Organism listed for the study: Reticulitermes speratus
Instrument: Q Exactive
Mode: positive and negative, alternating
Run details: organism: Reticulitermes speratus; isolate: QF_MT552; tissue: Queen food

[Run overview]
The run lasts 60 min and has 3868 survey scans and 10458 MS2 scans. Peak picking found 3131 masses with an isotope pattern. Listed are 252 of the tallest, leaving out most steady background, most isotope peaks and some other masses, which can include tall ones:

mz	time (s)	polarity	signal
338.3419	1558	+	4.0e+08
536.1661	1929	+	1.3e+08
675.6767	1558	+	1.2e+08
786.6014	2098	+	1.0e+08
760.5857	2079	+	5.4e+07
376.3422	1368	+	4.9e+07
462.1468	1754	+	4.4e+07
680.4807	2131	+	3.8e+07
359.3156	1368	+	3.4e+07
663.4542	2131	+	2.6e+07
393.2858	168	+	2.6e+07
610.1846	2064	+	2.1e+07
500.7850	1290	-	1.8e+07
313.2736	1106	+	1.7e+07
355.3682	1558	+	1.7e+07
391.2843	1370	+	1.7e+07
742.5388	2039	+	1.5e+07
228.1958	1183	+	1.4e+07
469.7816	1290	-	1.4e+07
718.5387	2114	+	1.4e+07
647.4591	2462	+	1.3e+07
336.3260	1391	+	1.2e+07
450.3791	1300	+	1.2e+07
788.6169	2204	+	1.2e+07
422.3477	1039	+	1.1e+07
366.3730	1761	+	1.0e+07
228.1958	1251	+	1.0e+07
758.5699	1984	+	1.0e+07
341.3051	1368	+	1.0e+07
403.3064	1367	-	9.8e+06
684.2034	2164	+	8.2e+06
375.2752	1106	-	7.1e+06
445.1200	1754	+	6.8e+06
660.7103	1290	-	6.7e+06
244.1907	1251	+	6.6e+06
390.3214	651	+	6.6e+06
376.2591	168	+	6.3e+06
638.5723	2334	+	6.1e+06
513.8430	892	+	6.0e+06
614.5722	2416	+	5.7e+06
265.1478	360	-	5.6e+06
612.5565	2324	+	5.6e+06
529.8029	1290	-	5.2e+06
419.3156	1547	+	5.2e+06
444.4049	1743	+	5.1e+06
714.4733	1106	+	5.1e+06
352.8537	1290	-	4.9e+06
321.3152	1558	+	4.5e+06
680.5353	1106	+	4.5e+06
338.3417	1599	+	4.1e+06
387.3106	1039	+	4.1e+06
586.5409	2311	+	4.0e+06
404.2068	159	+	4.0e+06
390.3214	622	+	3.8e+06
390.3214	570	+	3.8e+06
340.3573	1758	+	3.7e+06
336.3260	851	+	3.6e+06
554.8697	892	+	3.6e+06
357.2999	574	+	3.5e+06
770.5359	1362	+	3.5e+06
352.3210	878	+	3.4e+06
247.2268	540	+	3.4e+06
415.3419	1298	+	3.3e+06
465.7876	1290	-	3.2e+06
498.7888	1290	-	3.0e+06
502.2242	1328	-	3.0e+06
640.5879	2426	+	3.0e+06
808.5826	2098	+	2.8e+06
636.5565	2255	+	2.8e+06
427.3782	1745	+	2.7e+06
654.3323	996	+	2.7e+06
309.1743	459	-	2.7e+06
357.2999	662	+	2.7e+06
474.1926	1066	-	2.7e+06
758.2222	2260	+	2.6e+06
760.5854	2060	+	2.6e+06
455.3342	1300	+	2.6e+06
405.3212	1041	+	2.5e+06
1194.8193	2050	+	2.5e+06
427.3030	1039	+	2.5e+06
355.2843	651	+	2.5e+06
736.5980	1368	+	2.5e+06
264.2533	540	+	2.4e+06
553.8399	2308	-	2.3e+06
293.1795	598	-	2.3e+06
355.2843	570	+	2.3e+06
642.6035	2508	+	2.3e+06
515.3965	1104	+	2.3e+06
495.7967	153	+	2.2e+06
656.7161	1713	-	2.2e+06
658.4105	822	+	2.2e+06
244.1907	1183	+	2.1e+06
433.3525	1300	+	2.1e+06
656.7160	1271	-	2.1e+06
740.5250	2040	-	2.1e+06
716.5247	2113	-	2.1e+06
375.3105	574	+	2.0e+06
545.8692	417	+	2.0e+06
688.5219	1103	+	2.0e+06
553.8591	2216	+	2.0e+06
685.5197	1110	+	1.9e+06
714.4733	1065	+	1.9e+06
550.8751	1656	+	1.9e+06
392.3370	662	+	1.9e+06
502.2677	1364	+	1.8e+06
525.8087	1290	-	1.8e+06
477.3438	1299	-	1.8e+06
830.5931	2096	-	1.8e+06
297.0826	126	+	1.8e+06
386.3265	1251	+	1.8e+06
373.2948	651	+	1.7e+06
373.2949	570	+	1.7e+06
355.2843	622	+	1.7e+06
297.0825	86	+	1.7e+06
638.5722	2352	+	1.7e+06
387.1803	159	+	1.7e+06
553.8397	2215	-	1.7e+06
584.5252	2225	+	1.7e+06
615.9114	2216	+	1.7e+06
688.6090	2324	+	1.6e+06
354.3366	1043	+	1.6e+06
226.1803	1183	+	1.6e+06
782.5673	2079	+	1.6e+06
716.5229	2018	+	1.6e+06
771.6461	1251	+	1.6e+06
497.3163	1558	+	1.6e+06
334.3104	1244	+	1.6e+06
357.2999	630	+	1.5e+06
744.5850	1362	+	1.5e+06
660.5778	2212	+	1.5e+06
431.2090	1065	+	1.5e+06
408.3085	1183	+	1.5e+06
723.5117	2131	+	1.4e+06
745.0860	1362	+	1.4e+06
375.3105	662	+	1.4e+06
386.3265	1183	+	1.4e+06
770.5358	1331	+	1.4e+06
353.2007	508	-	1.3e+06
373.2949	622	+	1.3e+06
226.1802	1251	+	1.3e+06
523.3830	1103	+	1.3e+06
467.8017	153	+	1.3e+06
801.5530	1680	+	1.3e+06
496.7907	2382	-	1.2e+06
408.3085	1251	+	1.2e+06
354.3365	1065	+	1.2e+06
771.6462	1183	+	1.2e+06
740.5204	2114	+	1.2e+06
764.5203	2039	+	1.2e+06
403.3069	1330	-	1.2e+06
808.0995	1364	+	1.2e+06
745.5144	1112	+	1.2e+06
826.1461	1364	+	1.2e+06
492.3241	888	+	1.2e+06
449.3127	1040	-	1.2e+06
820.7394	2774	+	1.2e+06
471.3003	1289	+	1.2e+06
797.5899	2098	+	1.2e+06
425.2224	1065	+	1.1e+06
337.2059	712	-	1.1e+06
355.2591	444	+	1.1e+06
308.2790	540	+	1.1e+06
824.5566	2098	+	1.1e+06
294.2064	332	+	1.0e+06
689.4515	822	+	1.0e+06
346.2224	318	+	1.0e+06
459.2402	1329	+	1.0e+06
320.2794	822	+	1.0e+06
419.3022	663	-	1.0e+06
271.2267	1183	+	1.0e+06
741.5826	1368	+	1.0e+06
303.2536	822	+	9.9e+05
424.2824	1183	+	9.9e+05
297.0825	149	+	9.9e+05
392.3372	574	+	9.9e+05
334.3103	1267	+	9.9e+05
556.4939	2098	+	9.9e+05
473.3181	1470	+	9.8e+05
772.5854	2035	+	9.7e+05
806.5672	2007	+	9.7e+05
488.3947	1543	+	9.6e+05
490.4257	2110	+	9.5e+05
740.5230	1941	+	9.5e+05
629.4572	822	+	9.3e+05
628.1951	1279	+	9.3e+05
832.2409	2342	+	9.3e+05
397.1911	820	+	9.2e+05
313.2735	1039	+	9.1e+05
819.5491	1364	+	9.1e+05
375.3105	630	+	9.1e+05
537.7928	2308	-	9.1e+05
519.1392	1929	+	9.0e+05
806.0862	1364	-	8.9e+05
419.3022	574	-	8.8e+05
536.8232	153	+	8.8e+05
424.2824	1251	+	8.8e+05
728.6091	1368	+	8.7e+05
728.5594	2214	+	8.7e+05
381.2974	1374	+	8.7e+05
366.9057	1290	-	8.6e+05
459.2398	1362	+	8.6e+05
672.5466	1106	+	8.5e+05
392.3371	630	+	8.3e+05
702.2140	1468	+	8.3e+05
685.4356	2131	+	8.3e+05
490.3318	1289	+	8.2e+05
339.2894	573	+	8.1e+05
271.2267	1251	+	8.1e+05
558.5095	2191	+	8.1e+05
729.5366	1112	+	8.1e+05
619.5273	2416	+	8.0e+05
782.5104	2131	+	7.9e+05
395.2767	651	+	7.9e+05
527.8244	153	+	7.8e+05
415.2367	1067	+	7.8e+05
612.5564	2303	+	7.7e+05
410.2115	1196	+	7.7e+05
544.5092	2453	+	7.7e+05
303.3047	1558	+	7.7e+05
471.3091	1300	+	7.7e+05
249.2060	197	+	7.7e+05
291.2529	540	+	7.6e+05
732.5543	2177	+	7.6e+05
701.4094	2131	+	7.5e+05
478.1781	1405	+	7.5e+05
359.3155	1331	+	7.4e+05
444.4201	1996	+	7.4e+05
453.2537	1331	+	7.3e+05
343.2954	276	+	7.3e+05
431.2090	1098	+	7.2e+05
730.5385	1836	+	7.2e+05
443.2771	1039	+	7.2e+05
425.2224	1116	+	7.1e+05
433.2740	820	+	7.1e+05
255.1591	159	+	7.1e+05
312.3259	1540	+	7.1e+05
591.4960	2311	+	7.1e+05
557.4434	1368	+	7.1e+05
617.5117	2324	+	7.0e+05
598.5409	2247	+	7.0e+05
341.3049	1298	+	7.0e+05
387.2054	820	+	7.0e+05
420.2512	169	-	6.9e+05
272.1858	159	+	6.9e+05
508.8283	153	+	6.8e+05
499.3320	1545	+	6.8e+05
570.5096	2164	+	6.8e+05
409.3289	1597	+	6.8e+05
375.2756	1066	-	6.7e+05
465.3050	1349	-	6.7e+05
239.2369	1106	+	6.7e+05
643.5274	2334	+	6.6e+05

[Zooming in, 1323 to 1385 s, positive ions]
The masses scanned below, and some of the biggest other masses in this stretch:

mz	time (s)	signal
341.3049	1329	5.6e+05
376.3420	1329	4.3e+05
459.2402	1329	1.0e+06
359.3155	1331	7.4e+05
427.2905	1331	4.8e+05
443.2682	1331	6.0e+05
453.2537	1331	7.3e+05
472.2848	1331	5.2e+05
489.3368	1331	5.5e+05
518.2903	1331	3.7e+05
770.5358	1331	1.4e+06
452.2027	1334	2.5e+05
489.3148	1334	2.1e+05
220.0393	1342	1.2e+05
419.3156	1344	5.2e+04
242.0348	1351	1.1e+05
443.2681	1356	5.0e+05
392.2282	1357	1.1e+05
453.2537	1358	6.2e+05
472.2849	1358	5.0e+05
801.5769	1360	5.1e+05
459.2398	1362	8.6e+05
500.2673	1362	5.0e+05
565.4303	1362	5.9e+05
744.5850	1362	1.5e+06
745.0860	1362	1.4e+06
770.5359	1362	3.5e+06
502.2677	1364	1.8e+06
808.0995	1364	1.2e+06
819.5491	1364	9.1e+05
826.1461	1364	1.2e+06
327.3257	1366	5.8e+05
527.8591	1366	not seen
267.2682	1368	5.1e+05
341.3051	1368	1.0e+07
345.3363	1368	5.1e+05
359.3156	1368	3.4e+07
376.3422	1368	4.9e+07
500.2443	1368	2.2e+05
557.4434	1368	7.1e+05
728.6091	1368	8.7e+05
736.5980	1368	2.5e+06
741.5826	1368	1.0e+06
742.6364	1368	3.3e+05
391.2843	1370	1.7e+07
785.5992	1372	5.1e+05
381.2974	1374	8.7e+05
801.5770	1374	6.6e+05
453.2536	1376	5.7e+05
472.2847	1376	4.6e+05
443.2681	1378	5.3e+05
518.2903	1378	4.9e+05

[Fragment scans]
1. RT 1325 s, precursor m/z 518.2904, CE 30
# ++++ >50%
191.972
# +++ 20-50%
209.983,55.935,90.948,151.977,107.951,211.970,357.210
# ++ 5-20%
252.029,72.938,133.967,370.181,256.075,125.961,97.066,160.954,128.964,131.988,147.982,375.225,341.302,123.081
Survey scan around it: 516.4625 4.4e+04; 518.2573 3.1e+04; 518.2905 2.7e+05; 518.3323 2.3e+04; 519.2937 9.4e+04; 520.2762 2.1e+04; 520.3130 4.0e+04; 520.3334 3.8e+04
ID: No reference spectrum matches. No formula scored well.

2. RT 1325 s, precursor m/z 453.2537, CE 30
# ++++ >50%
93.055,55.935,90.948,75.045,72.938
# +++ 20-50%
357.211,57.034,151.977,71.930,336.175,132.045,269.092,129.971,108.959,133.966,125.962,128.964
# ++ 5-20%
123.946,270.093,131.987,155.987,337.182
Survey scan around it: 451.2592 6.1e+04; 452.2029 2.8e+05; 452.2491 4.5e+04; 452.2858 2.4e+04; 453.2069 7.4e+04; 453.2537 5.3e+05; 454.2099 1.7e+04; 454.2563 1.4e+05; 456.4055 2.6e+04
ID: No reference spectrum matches. No formula scored well.

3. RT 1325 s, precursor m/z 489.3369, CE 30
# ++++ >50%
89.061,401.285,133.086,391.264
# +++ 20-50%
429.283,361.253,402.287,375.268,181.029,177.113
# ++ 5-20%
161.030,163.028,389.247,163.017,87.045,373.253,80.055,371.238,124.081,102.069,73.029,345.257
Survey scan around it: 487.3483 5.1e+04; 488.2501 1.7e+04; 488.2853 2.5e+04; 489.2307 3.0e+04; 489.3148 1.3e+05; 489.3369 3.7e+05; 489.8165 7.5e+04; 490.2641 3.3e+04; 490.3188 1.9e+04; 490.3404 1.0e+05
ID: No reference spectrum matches. No formula scored well.

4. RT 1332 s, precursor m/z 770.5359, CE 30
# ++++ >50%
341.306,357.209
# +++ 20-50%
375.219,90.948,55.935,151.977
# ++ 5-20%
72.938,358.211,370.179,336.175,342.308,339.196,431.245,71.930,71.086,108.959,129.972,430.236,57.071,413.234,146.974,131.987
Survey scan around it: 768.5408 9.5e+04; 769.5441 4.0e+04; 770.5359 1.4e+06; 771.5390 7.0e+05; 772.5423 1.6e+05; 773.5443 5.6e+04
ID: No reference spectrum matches. No formula scored well.

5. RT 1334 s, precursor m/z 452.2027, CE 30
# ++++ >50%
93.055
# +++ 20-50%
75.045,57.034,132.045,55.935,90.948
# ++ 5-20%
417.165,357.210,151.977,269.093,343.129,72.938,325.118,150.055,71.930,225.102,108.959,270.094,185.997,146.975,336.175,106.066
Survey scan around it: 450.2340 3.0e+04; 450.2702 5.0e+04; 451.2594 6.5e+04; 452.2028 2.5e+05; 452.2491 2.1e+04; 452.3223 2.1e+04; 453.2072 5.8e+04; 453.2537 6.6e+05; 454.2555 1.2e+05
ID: Likely formula C21H26N2O8 ([M+NH4]+, ion C21H30N3O8+). Estimated probability 0.90. Likely class: Benzene and substituted derivatives.
Possible structures for C21H26N2O8 [M+NH4]+ (probability):
  O=C(Nc1ccc(Cc2ccc(NC(=O)OCC(O)CO)cc2)cc1)OCC(O)CO (in silico): 0.21
  O=C(Nc1ccc(Cc2ccc(NC(=O)OC(CO)CO)cc2)cc1)OC(CO)CO: 0.06
  not listed: 0.73
Peak formulas, by exact mass:
  57.034 C3H5O+
  75.045 C3H7O2+
  93.055 C3H9O3+
  106.066 C7H8N+
  132.045 C8H6NO+
  150.055 C8H8NO2+
  225.102 C14H13N2O+
  270.094 C7H16N3O8+
  343.129 C18H19N2O5+

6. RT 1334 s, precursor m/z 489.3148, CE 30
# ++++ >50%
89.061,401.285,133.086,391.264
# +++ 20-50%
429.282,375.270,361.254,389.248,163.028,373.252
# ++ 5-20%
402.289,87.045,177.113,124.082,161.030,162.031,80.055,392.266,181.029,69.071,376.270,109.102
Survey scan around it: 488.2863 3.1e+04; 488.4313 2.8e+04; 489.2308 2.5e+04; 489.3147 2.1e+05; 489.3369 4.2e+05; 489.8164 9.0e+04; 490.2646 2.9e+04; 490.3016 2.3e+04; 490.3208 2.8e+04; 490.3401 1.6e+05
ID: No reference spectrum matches. No formula scored well. The spectrum may be mixed.

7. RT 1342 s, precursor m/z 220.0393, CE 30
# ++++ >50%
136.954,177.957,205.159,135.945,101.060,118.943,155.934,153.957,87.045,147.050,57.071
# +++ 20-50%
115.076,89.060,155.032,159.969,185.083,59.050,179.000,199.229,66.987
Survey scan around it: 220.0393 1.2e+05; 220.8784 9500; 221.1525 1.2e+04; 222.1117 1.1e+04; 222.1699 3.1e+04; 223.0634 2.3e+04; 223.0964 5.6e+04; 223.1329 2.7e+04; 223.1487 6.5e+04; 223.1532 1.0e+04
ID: Probably not a sample metabolite as such: iron adduct ion, FeC7H16O4+. Estimated probability 0.72.

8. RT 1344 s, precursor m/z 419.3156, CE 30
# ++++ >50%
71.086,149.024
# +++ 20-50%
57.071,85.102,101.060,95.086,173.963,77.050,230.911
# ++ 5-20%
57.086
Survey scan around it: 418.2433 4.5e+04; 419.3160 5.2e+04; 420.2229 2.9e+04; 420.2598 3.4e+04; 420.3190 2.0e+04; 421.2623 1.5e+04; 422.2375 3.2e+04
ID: Likely formula C26H42O4 ([M+H]+, ion C26H43O4+). Estimated probability 0.92. Likely class: Benzene and substituted derivatives.
Peak formulas, by exact mass:
  57.071 C4H9+
  71.086 C5H11+
  85.102 C6H13+
  95.086 C7H11+
  101.060 C5H9O2+
  149.024 C8H5O3+

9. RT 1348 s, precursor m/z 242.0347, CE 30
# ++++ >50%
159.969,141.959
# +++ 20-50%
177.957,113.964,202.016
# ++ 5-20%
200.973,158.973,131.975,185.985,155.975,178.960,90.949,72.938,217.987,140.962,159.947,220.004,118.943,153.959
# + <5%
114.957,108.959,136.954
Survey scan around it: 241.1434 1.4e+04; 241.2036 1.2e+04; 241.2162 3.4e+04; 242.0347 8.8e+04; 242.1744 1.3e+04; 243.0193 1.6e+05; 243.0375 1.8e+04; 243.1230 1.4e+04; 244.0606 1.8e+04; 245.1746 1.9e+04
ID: Likely inorganic or metal-containing ion. Estimated probability 0.80.

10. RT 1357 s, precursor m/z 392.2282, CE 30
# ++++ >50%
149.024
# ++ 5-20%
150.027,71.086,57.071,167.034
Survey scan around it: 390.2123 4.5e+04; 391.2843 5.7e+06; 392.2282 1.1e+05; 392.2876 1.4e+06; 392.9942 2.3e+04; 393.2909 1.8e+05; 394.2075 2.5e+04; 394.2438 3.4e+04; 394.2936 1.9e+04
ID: Best ion formula, uncertain: C18H34NO8+. This spectrum alone may not be enough to confirm it. Estimated probability 0.64. The spectrum may be mixed.
Peak formulas, by exact mass:
  57.071 C4H9+
  71.086 C5H11+
  149.024 C8H5O3+
  167.034 C8H7O4+

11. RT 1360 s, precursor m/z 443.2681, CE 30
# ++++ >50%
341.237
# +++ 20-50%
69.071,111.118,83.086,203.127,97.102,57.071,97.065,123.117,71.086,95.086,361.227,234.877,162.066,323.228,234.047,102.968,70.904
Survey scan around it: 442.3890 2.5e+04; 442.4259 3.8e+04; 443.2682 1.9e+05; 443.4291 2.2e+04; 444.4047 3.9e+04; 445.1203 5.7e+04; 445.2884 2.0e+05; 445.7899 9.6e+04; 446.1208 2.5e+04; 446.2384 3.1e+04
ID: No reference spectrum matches. No formula scored well.

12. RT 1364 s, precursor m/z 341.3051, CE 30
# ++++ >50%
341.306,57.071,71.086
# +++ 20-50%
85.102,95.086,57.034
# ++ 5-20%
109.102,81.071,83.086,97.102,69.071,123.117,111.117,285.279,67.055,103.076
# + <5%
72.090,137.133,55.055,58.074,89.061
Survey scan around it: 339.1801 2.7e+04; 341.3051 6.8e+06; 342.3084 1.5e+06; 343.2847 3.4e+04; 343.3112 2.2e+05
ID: [M+H-H2O]+ of MG 18:0, C21H42O4. Estimated probability 0.92.
Peak formulas, by exact mass:
  55.055 C4H7+
  57.034 C3H5O+
  57.071 C4H9+
  67.055 C5H7+
  69.071 C5H9+
  71.086 C5H11+
  81.071 C6H9+
  83.086 C6H11+
  85.102 C6H13+
  95.086 C7H11+
  97.102 C7H13+
  103.076 C5H11O2+
  109.102 C8H13+
  111.117 C8H15+
  123.117 C9H15+
  137.133 C10H17+
  285.279 C18H37O2+
  341.306 C21H41O3+ precursor

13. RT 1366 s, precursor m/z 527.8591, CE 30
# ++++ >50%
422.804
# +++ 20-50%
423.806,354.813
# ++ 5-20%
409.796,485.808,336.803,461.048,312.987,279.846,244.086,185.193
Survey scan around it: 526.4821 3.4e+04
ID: Likely inorganic or metal-containing ion. Estimated probability 0.80.

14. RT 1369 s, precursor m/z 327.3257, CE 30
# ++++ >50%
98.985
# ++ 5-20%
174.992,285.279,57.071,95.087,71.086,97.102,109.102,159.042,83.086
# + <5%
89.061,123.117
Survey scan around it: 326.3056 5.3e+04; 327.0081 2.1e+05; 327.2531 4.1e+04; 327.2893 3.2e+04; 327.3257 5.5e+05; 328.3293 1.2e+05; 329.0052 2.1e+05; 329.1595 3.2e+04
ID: Likely formula C21H42O2 ([M+H]+, ion C21H43O2+). Some main peaks are unassigned, so the spectrum may be mixed.

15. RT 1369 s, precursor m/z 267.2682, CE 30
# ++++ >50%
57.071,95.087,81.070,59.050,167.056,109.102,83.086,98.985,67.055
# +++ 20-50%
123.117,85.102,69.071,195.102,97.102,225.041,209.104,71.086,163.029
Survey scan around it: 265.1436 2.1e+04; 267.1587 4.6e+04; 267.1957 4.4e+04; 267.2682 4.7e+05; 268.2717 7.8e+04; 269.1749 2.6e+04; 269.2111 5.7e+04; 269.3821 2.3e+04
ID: The ion is C18H35O+. Estimated probability 1.00. Likely class: Fatty Acyls.
Peak formulas, by exact mass:
  57.071 C4H9+
  59.050 C3H7O+
  67.055 C5H7+
  69.071 C5H9+
  71.086 C5H11+
  81.070 C6H9+
  83.086 C6H11+
  85.102 C6H13+
  95.087 C7H11+
  97.102 C7H13+
  109.102 C8H13+
  123.117 C9H15+

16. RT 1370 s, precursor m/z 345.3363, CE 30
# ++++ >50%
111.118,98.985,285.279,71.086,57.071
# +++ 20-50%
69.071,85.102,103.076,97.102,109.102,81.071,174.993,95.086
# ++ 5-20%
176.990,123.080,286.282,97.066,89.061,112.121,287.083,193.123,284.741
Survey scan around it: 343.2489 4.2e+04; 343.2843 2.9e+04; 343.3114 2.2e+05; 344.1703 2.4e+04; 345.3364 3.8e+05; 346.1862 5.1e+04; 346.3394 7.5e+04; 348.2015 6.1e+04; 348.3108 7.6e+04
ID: Likely formula C21H44O3 ([M+H]+, ion C21H45O3+). Estimated probability 0.76.
Peak formulas, by exact mass:
  57.071 C4H9+
  69.071 C5H9+
  71.086 C5H11+
  81.071 C6H9+
  85.102 C6H13+
  95.086 C7H11+
  97.066 C6H9O+
  97.102 C7H13+
  103.076 C5H11O2+
  109.102 C8H13+
  111.118 C8H15+

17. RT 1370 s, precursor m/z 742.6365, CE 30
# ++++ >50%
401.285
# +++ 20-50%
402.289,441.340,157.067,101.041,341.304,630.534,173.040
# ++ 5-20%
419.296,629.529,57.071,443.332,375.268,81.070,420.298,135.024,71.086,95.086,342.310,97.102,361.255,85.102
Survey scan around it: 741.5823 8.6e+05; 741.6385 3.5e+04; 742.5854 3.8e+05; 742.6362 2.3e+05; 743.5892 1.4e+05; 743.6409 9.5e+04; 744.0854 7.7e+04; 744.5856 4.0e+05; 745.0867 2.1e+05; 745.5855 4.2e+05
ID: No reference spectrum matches. No formula scored well. The spectrum may be mixed.

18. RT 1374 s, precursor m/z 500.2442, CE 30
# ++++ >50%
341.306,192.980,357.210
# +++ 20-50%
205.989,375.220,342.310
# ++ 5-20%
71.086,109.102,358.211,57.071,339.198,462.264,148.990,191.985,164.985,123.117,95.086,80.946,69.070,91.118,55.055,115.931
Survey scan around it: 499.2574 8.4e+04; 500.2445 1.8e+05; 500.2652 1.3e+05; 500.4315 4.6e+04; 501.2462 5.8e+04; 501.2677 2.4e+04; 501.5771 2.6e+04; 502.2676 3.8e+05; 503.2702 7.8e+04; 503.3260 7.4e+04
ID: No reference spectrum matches. No formula scored well.

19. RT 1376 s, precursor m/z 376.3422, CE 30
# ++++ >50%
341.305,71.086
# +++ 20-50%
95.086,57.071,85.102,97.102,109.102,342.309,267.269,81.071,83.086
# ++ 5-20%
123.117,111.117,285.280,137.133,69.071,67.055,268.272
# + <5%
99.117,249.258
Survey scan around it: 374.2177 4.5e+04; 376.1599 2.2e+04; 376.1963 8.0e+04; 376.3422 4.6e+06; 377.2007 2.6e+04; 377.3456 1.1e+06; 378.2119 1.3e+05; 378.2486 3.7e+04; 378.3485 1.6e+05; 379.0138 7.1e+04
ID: Elutes with scan 12, and together they fit one molecule, C21H42O4, as [M+H-H2O]+ there and [M+NH4]+ here. [M+NH4]+ of MG 18:0, C21H42O4. Estimated probability 0.96.
Peak formulas, by exact mass:
  57.071 C4H9+
  67.055 C5H7+
  69.071 C5H9+
  71.086 C5H11+
  81.071 C6H9+
  83.086 C6H11+
  85.102 C6H13+
  95.086 C7H11+
  97.102 C7H13+
  99.117 C7H15+
  109.102 C8H13+
  111.117 C8H15+
  123.117 C9H15+
  137.133 C10H17+
  249.258 C18H33+
  267.269 C18H35O+
  285.280 C18H37O2+
  341.305 C21H41O3+

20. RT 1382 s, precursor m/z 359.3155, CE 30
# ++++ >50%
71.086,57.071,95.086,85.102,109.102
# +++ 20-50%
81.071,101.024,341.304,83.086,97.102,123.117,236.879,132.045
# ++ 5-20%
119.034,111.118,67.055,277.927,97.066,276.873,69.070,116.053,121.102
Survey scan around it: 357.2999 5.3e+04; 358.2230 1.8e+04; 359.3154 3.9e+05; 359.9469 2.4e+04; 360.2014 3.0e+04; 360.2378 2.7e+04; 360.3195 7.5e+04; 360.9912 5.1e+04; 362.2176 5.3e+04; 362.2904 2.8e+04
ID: This mass peaks at the same time as that of scan 12, and together they fit one molecule, C21H42O4, as [M+H-H2O]+ there and [M+H]+ here. [M+H]+ of MG 18:0, C21H42O4. Estimated probability 0.91.
Peak formulas, by exact mass:
  57.071 C4H9+
  67.055 C5H7+
  69.070 C5H9+
  71.086 C5H11+
  81.071 C6H9+
  83.086 C6H11+
  85.102 C6H13+
  95.086 C7H11+
  97.066 C6H9O+
  97.102 C7H13+
  101.024 C4H5O3+
  109.102 C8H13+
  111.118 C8H15+
  119.034 C4H7O4+
  121.102 C9H13+
  123.117 C9H15+

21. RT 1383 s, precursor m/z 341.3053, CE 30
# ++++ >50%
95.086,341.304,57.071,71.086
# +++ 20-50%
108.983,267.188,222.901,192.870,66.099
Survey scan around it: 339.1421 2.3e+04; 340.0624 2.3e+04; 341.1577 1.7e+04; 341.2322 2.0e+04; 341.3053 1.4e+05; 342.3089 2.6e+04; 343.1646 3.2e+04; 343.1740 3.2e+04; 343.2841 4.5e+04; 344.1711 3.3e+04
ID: The ion is C21H41O3+. Estimated probability 0.99.
Peak formulas, by exact mass:
  57.071 C4H9+
  71.086 C5H11+
  95.086 C7H11+
  341.304 C21H41O3+ precursor

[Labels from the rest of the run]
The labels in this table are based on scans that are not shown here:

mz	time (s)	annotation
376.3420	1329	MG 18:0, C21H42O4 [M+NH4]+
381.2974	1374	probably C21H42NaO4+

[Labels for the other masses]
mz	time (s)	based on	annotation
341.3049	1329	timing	probably [M+H-H2O]+ of the molecule that gives 376.3420 (MG 18:0)
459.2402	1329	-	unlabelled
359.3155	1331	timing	probably [M+H]+ of the molecule that gives 376.3420 (MG 18:0)
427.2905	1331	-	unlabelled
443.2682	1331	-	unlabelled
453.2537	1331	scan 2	unlabelled
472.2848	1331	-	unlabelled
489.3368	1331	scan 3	unlabelled
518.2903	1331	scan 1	unlabelled
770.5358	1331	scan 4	unlabelled
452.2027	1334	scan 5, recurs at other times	probably C21H26N2O8 [M+NH4]+ (perhaps background, or a peak's tail)
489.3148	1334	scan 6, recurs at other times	unlabelled (perhaps background, or a peak's tail)
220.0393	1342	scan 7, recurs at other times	probably an iron adduct ion (perhaps background, or a peak's tail)
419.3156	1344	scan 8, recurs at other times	probably C26H42O4 [M+H]+ (perhaps background, or a peak's tail)
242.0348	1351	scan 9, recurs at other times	probably an inorganic or metal-containing ion (perhaps background, or a peak's tail)
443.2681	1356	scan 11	unlabelled
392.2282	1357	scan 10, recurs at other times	tentatively C18H34NO8+ (the spectrum may be mixed) (perhaps background, or a peak's tail)
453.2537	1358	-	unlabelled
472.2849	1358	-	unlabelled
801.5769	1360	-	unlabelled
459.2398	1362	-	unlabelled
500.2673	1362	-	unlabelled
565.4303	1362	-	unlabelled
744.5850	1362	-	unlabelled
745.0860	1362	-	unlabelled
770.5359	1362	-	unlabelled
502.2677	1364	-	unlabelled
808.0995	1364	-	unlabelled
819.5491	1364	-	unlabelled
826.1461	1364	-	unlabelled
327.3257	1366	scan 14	probably C21H42O2 [M+H]+ (the spectrum may be mixed)
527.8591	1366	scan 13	probably an inorganic or metal-containing ion (not in the survey scan, so doubtful)
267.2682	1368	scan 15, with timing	C18H35O+, probably an in-source fragment of the molecule that gives 376.3422 (MG 18:0)
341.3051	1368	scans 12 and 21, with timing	probably [M+H-H2O]+ of the molecule that gives 376.3422 (MG 18:0)
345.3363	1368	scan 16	probably C21H44O3 [M+H]+
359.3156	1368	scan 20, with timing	probably [M+H]+ of the molecule that gives 376.3422 (MG 18:0)
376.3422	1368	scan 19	MG 18:0, C21H42O4 [M+NH4]+
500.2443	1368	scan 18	unlabelled
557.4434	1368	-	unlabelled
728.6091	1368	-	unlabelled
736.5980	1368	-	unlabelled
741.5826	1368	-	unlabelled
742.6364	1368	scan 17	unlabelled
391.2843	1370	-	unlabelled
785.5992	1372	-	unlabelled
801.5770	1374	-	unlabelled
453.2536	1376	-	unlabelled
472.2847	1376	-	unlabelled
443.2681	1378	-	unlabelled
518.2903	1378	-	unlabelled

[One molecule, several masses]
- At 1329 s, 3 masses probably come from one molecule, MG 18:0 (C21H42O4): 376.3420 [M+NH4]+, 359.3155 [M+H]+ and 341.3049 [M+H-H2O]+.
- At 1368 s, 4 masses probably come from one molecule, MG 18:0 (C21H42O4): 376.3422 [M+NH4]+, 359.3156 [M+H]+, 341.3051 [M+H-H2O]+ and 267.2682 fragment.